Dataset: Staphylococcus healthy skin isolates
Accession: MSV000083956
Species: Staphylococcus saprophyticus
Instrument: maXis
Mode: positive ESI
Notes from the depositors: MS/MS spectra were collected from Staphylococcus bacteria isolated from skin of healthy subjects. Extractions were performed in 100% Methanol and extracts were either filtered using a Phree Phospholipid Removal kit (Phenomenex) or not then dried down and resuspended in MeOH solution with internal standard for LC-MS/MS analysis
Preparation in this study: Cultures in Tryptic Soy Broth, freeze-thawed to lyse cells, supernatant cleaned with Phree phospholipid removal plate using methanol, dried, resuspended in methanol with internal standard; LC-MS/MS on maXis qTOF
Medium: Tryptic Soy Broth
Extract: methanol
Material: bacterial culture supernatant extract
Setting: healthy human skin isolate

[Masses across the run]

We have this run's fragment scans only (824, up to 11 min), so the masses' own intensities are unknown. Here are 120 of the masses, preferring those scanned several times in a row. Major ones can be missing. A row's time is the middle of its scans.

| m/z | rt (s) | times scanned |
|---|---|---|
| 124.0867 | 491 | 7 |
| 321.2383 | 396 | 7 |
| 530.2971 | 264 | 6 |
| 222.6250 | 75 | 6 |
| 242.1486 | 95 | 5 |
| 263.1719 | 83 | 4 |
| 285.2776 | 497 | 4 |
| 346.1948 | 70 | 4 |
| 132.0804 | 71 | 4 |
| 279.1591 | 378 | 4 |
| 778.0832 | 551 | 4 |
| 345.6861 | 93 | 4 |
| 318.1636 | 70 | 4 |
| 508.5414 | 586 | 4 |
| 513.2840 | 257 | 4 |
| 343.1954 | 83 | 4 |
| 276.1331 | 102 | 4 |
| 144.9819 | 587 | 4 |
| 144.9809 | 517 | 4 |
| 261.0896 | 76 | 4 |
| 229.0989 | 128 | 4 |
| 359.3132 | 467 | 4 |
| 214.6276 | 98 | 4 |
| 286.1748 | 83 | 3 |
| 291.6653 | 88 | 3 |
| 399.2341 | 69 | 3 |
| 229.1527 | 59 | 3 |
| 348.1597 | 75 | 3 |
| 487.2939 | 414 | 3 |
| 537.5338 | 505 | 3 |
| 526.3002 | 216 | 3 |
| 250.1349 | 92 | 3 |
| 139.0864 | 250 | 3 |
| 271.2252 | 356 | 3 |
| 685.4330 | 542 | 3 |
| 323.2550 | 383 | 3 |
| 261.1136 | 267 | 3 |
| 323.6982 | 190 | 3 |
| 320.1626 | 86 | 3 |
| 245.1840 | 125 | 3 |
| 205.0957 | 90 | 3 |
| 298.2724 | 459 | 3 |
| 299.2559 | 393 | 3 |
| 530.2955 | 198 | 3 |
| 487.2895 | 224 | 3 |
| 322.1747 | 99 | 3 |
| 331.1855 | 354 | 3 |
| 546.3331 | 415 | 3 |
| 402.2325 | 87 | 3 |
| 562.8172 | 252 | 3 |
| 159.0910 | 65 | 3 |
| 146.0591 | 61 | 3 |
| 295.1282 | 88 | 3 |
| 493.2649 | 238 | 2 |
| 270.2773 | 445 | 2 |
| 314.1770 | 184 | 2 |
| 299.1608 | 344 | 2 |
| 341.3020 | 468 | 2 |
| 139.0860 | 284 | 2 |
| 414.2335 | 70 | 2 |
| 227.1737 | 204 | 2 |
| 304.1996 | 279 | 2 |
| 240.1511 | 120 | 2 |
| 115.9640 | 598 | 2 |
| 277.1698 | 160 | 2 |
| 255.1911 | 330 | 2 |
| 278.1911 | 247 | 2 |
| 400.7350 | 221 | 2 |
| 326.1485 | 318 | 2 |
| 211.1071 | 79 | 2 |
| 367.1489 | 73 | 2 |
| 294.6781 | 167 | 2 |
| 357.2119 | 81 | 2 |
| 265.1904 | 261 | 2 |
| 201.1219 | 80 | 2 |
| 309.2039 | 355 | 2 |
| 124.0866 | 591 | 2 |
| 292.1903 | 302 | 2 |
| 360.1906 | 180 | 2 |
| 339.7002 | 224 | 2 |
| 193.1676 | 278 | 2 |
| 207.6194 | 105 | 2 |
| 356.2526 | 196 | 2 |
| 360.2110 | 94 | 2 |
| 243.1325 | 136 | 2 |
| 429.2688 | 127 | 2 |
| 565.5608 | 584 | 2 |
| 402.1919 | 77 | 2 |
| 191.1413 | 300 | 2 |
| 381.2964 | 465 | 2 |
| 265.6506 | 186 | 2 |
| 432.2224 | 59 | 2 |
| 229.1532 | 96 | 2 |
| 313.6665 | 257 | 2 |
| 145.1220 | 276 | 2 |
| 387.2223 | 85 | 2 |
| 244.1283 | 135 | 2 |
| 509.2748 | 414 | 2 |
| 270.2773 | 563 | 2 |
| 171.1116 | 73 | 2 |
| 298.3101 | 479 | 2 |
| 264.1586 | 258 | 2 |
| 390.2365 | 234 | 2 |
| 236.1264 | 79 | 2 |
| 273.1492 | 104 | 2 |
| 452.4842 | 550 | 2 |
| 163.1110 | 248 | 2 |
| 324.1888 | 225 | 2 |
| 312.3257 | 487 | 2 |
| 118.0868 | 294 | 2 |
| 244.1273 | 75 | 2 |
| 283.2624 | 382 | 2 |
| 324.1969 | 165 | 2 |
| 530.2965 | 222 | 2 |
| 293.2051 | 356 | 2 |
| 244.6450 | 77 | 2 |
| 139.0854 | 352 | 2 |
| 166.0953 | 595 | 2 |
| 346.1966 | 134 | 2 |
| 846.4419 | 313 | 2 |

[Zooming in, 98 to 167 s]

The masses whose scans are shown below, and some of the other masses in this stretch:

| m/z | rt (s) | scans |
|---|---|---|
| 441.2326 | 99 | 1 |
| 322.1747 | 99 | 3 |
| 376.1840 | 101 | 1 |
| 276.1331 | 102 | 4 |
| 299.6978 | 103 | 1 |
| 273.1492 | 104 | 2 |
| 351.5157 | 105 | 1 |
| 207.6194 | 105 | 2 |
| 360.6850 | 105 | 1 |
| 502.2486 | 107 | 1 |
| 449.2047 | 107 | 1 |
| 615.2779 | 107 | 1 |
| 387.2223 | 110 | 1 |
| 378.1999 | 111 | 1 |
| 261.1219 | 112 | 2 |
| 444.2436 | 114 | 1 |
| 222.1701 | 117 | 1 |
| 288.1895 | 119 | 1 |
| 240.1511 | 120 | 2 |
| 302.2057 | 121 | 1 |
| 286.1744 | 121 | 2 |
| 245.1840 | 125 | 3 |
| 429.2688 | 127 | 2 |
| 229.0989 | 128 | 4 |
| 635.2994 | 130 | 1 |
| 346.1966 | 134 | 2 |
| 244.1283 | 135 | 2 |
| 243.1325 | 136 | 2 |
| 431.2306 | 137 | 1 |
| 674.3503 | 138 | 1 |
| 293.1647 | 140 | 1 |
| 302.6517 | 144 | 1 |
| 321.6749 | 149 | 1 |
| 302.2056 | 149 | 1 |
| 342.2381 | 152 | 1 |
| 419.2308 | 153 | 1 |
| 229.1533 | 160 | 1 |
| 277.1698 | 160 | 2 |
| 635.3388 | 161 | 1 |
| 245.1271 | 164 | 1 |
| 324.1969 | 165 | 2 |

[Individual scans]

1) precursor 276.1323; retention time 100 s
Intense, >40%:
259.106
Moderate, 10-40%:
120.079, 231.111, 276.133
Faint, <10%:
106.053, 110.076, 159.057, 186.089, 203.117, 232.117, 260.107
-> The ion is C14H18N3O3+. Estimated probability 1.00. Likely class: Carboxylic acids and derivatives.
Peaks:
  276.133 C14H18N3O3+ (precursor)
  259.106 C14H15N2O3+
  231.111 C13H15N2O2+
  186.089 C12H12NO+
  159.057 C9H7N2O+
  120.079 C8H10N+

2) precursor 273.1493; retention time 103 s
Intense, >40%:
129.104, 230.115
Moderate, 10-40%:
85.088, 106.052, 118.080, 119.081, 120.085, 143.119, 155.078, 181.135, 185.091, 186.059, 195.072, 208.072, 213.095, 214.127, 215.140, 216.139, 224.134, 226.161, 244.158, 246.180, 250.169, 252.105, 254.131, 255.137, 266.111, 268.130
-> Neutral losses: H2O to 255.137. Low-mass fragments fit 143.119 C7H15N2O+. No confident formula. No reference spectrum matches.

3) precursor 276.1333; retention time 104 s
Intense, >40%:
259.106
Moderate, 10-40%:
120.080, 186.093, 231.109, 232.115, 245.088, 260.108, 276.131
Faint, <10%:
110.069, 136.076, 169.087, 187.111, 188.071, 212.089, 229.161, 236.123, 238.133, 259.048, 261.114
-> The ion is C14H18N3O3+. Estimated probability 0.98. Likely class: Carboxylic acids and derivatives. This scan alone may not settle the call.
Peaks:
  276.131 C14H18N3O3+ (precursor)
  259.106 C14H15N2O3+
  188.071 C11H10NO2+
  187.111 C13H15O+
  186.093 C12H12NO+
  120.080 C8H10N+

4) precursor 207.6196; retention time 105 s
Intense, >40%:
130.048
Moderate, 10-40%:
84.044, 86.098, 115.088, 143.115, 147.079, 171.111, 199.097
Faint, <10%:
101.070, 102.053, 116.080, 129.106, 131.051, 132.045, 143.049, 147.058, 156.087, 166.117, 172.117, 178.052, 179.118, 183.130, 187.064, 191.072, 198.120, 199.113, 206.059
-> No confident formula. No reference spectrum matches.

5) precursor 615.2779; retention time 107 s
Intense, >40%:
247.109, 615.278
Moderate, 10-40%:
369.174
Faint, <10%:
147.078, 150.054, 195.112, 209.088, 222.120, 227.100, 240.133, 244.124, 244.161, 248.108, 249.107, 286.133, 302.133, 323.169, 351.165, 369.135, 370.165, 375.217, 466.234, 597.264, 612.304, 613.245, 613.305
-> Likely formula C26H42N6O9S ([M+H]+, ion C26H43N6O9S+). Estimated probability 0.92.
Peaks:
  615.278 C26H43N6O9S+ (precursor)
  222.120 C6H16N5O4+
  150.054 C8H8NO2+
Chance of each structure for C26H42N6O9S [M+H]+:
  CSCCC(NC(=O)C1CCCN1C(=O)C(CCC(=O)O)NC(=O)C(CCCCN)NC(=O)C1CCC(=O)N1)C(=O)O (in silico): 0.20
  none of these: 0.80

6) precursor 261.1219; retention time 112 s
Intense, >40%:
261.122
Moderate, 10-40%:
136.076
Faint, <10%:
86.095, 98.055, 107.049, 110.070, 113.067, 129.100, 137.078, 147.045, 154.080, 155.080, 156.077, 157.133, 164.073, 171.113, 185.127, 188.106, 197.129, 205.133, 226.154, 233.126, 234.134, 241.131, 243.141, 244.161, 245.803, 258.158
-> [M+H]+ of C14H16N2O3; a weak lead is cyclo(tyrosyl-prolyl), O=C1NC(Cc2ccc(O)cc2)C(=O)N2CCCC12 or something close to it. Estimated probability 0.51. Likely class: Carboxylic acids and derivatives.
Peaks:
  261.122 C14H17N2O3+ (precursor)
  233.126 C13H17N2O2+
  205.133 C12H17N2O+
  188.106 C12H14NO+
  155.080 C7H11N2O2+
  147.045 C9H7O2+
  136.076 C8H10NO+
  107.049 C7H7O+
  86.095 C5H12N+

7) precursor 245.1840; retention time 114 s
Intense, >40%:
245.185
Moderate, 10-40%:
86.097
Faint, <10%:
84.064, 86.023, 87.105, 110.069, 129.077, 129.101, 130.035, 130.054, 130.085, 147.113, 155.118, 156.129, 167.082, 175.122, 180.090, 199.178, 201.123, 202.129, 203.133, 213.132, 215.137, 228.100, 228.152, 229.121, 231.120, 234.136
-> Likely formula C12H24N2O3 ([M+H]+, ion C12H25N2O3+). Estimated probability 0.81. Likely class: Carboxylic acids and derivatives.
Peaks:
  245.185 C12H25N2O3+ (precursor)
  215.137 C10H19N2O3+
  201.123 C9H17N2O3+
  175.122 C11H15N2+
  155.118 C8H15N2O+
  147.113 C6H15N2O2+
  130.085 C6H12NO2+
  129.101 C6H13N2O+
  86.097 C5H12N+
  86.023 C3H4NO2+
Chance of each structure for C12H24N2O3 [M+H]+:
  Leucylleucine, CC(C)CC(N)C(=O)NC(CC(C)C)C(=O)O: 0.10
  H-Leu-Ile-OH, CCC(C)C(NC(=O)C(N)CC(C)C)C(=O)O: 0.04
  none of these: 0.86

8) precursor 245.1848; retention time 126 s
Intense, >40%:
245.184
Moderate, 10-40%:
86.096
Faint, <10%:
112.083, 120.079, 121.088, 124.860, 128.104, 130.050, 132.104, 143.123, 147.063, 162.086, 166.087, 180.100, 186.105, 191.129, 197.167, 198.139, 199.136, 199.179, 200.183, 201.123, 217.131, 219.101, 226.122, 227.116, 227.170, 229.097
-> Likely formula C12H24N2O3 ([M+H]+, ion C12H25N2O3+). Estimated probability 0.90.
Peaks:
  245.184 C12H25N2O3+ (precursor)
  201.123 C9H17N2O3+
  199.179 C11H23N2O+
  197.167 C11H21N2O+
  130.050 C5H8NO3+
  120.079 C8H10N+
  86.096 C5H12N+
Chance of each structure for C12H24N2O3 [M+H]+:
  Leucylleucine, CC(C)CC(N)C(=O)NC(CC(C)C)C(=O)O: 0.11
  H-Leu-Ile-OH, CCC(C)C(NC(=O)C(N)CC(C)C)C(=O)O: 0.08
  2-(2-aminohexanoylamino)-4-methylpentanoic acid, CCCCC(N)C(=O)NC(CC(C)C)C(=O)O: 0.04
  none of these: 0.77

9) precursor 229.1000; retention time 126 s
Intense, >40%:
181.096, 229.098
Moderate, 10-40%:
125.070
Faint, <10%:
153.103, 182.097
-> [M+H]+ of C10H16N2O2S; a weak lead is cyclo(methionylpropyl), CSCCC1NC(=O)C2CCCN2C1=O or something close to it. Estimated probability 0.59.
Peaks:
  229.098 C10H17N2O2S+ (precursor)
  181.096 C9H13N2O2+
  153.103 C8H13N2O+
  125.070 C6H9N2O+

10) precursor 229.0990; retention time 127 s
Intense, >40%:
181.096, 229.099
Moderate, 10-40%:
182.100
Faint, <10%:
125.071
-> [M+H]+ of C10H16N2O2S; a weak lead is cyclo(methionylpropyl), CSCCC1NC(=O)C2CCCN2C1=O or something close to it. Estimated probability 0.59.
Peaks:
  229.099 C10H17N2O2S+ (precursor)
  181.096 C9H13N2O2+
  125.071 C6H9N2O+

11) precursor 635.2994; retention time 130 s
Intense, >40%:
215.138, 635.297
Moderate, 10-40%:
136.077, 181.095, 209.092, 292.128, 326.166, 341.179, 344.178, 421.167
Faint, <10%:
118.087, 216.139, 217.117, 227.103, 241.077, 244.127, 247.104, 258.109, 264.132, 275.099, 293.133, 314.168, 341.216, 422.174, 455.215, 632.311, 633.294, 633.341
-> Likely formula C29H42N6O10 ([M+H]+, ion C29H43N6O10+). Estimated probability 0.93. Likely class: Carboxylic acids and derivatives.
Peaks:
  422.174 C16H28N3O10+
  247.104 C8H15N4O5+
  215.138 C10H19N2O3+
  209.092 C10H13N2O3+
  136.077 C8H10NO+
  118.087 C5H12NO2+
Chance of each structure for C29H42N6O10 [M+H]+:
  CC(C)C(NC(=O)C1CCCN1C(=O)C(CCC(=O)O)NC(=O)C(CCC(N)=O)NC(=O)C(N)Cc1ccc(O)cc1)C(=O)O (in silico): 0.21
  none of these: 0.79

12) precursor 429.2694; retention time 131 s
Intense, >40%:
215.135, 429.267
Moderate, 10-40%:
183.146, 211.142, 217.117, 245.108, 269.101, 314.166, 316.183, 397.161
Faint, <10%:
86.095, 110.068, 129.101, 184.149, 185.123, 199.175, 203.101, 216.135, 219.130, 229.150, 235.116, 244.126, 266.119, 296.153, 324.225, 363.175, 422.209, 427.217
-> The ion is C20H37N4O6+. This scan alone may not settle the call.

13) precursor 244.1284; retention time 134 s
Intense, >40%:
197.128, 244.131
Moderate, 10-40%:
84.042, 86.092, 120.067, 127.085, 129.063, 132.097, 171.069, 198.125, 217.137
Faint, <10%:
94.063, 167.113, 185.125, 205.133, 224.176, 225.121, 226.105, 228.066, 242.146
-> Tentative composition C10H18N3O4+.

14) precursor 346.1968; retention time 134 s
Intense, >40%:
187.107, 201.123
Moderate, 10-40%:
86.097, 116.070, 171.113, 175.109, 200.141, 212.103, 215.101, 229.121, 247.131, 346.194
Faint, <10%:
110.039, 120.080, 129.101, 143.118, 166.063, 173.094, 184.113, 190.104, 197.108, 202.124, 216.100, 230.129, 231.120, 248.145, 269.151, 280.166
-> Likely formula C15H27N3O6 ([M+H]+, ion C15H28N3O6+). This scan alone may not settle the call. Estimated probability 0.87.
Peaks:
  280.166 C14H22N3O3+
  269.151 C13H21N2O4+
  247.131 C10H19N2O5+
  231.120 C11H19O5+
  230.129 C13H16N3O+
  215.101 C9H15N2O4+
  212.103 C9H14N3O3+
  201.123 C9H17N2O3+
  197.108 C13H13N2+
  187.107 C8H15N2O3+
  184.113 C13H14N+
  175.109 C7H15N2O3+
  171.113 C8H15N2O2+
  143.118 C7H15N2O+
  129.101 C6H13N2O+
  120.080 C8H10N+
  116.070 C5H10NO2+
  86.097 C5H12N+
Chance of each structure for C15H27N3O6 [M+H]+:
  Val-Asp-Leu, CC(C)CC(NC(=O)C(CC(=O)O)NC(=O)C(N)C(C)C)C(=O)O: 0.07
  Val-Asp-Ile, CCC(C)C(NC(=O)C(CC(=O)O)NC(=O)C(N)C(C)C)C(=O)O: 0.06
  none of these: 0.87

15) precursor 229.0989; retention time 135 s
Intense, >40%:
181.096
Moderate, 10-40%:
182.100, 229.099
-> Likely formula C10H16N2O2S ([M+H]+, ion C10H17N2O2S+). This scan alone may not settle the call. Estimated probability 0.92.
Peaks:
  229.099 C10H17N2O2S+ (precursor)
  181.096 C9H13N2O2+
Chance of each structure for C10H16N2O2S [M+H]+:
  cyclo(methionylpropyl), CSCCC1NC(=O)C2CCCN2C1=O: 0.26
  none of these: 0.74

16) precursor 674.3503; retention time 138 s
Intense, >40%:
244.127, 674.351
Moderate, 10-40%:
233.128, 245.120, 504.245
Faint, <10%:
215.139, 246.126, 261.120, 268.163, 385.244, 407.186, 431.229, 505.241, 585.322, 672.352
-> Likely formula C32H47N7O9 ([M+H]+, ion C32H48N7O9+). Estimated probability 0.94.
Peaks:
  674.351 C32H48N7O9+ (precursor)
  233.128 C13H17N2O2+
  215.139 C10H19N2O3+
Chance of each structure for C32H47N7O9 [M+H]+:
  CC(N)C(=O)NC(C(=O)N1CCCC1C(=O)NC(Cc1ccc(O)cc1)C(=O)N1CCCC1C(=O)NC(CCC(N)=O)C(=O)O)C(C)C: 0.51
  none of these: 0.49

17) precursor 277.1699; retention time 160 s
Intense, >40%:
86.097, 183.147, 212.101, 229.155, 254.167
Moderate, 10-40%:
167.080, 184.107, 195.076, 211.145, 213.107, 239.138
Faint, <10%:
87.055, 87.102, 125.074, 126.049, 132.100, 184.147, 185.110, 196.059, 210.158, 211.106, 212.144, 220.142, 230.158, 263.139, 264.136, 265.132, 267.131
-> Low-mass fragments fit 87.055 C3H7N2O+, 86.097 C5H12N+. No confident formula. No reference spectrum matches.

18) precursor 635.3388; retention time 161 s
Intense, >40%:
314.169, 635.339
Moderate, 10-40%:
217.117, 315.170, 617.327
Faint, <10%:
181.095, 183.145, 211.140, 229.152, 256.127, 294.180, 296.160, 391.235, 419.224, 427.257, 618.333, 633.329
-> Likely formula C30H46N6O9 ([M+H]+, ion C30H47N6O9+). Estimated probability 0.90.
Peaks:
  635.339 C30H47N6O9+ (precursor)
  617.327 C30H45N6O8+
  296.160 C14H22N3O4+
  229.152 C11H21N2O3+
  217.117 C9H17N2O4+
  211.140 C6H19N4O4+
Chance of each structure for C30H46N6O9 [M+H]+:
  CC(C)CC(NC(=O)C1CCCN1C(=O)C1CCC(=O)N1)C(=O)N1CCCC1C(=O)N1CCCC1C(=O)NC(C(=O)O)C(C)O (in silico): 0.13
  CCC(C)C(NC(=O)C1CCCN1C(=O)C1CCC(=O)N1)C(=O)N1CCCC1C(=O)N1CCCC1C(=O)NC(C(=O)O)C(C)O (in silico): 0.03
  none of these: 0.84

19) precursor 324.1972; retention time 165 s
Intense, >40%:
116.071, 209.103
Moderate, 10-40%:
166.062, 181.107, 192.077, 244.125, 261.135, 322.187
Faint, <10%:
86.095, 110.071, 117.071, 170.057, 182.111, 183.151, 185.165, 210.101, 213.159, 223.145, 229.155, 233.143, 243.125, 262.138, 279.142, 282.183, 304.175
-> Low-mass fragments fit 116.071 C5H10NO2+, 86.095 C5H12N+. Formula candidates: C14H30NO7+, score 0.10. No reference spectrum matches.

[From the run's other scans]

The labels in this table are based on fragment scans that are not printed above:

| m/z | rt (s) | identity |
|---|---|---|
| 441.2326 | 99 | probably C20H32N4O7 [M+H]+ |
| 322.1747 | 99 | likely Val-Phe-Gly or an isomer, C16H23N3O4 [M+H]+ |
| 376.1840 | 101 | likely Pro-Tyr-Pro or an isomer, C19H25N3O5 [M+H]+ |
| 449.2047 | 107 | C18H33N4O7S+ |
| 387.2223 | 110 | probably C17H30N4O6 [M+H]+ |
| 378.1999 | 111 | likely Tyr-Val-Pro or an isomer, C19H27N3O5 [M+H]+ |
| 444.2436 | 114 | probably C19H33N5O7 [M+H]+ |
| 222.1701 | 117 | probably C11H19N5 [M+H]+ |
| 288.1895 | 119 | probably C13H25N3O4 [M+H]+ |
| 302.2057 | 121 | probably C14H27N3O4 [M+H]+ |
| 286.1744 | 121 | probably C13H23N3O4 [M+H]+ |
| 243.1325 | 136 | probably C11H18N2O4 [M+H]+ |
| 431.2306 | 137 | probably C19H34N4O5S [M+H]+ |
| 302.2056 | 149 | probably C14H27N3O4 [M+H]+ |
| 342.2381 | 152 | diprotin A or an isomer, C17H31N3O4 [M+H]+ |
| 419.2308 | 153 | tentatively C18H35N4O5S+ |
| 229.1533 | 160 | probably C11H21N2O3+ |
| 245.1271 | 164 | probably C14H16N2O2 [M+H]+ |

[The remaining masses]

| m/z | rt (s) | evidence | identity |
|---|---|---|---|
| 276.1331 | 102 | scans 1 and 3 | C14H18N3O3+ |
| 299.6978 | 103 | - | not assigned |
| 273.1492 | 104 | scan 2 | not assigned |
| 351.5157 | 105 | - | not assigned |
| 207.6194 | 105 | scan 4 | not assigned |
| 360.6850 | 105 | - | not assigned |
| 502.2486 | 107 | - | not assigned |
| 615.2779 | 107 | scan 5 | probably C26H42N6O9S [M+H]+ |
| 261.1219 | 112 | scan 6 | tentatively cyclo(tyrosyl-prolyl) or an isomer, C14H16N2O3 [M+H]+ |
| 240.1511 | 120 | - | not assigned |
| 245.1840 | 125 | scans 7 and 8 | probably C12H24N2O3 [M+H]+ |
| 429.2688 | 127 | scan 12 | probably C20H37N4O6+ |
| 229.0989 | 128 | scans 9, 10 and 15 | tentatively cyclo(methionylpropyl) or an isomer, C10H16N2O2S [M+H]+ |
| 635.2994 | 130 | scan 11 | probably C29H42N6O10 [M+H]+ |
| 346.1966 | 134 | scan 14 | probably C15H27N3O6 [M+H]+ |
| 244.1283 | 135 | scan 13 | tentatively C10H18N3O4+ |
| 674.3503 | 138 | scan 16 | probably C32H47N7O9 [M+H]+ |
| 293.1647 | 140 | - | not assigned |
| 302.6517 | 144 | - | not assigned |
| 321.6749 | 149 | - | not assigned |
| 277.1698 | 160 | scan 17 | not assigned |
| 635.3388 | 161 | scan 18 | probably C30H46N6O9 [M+H]+ |
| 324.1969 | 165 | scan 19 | not assigned |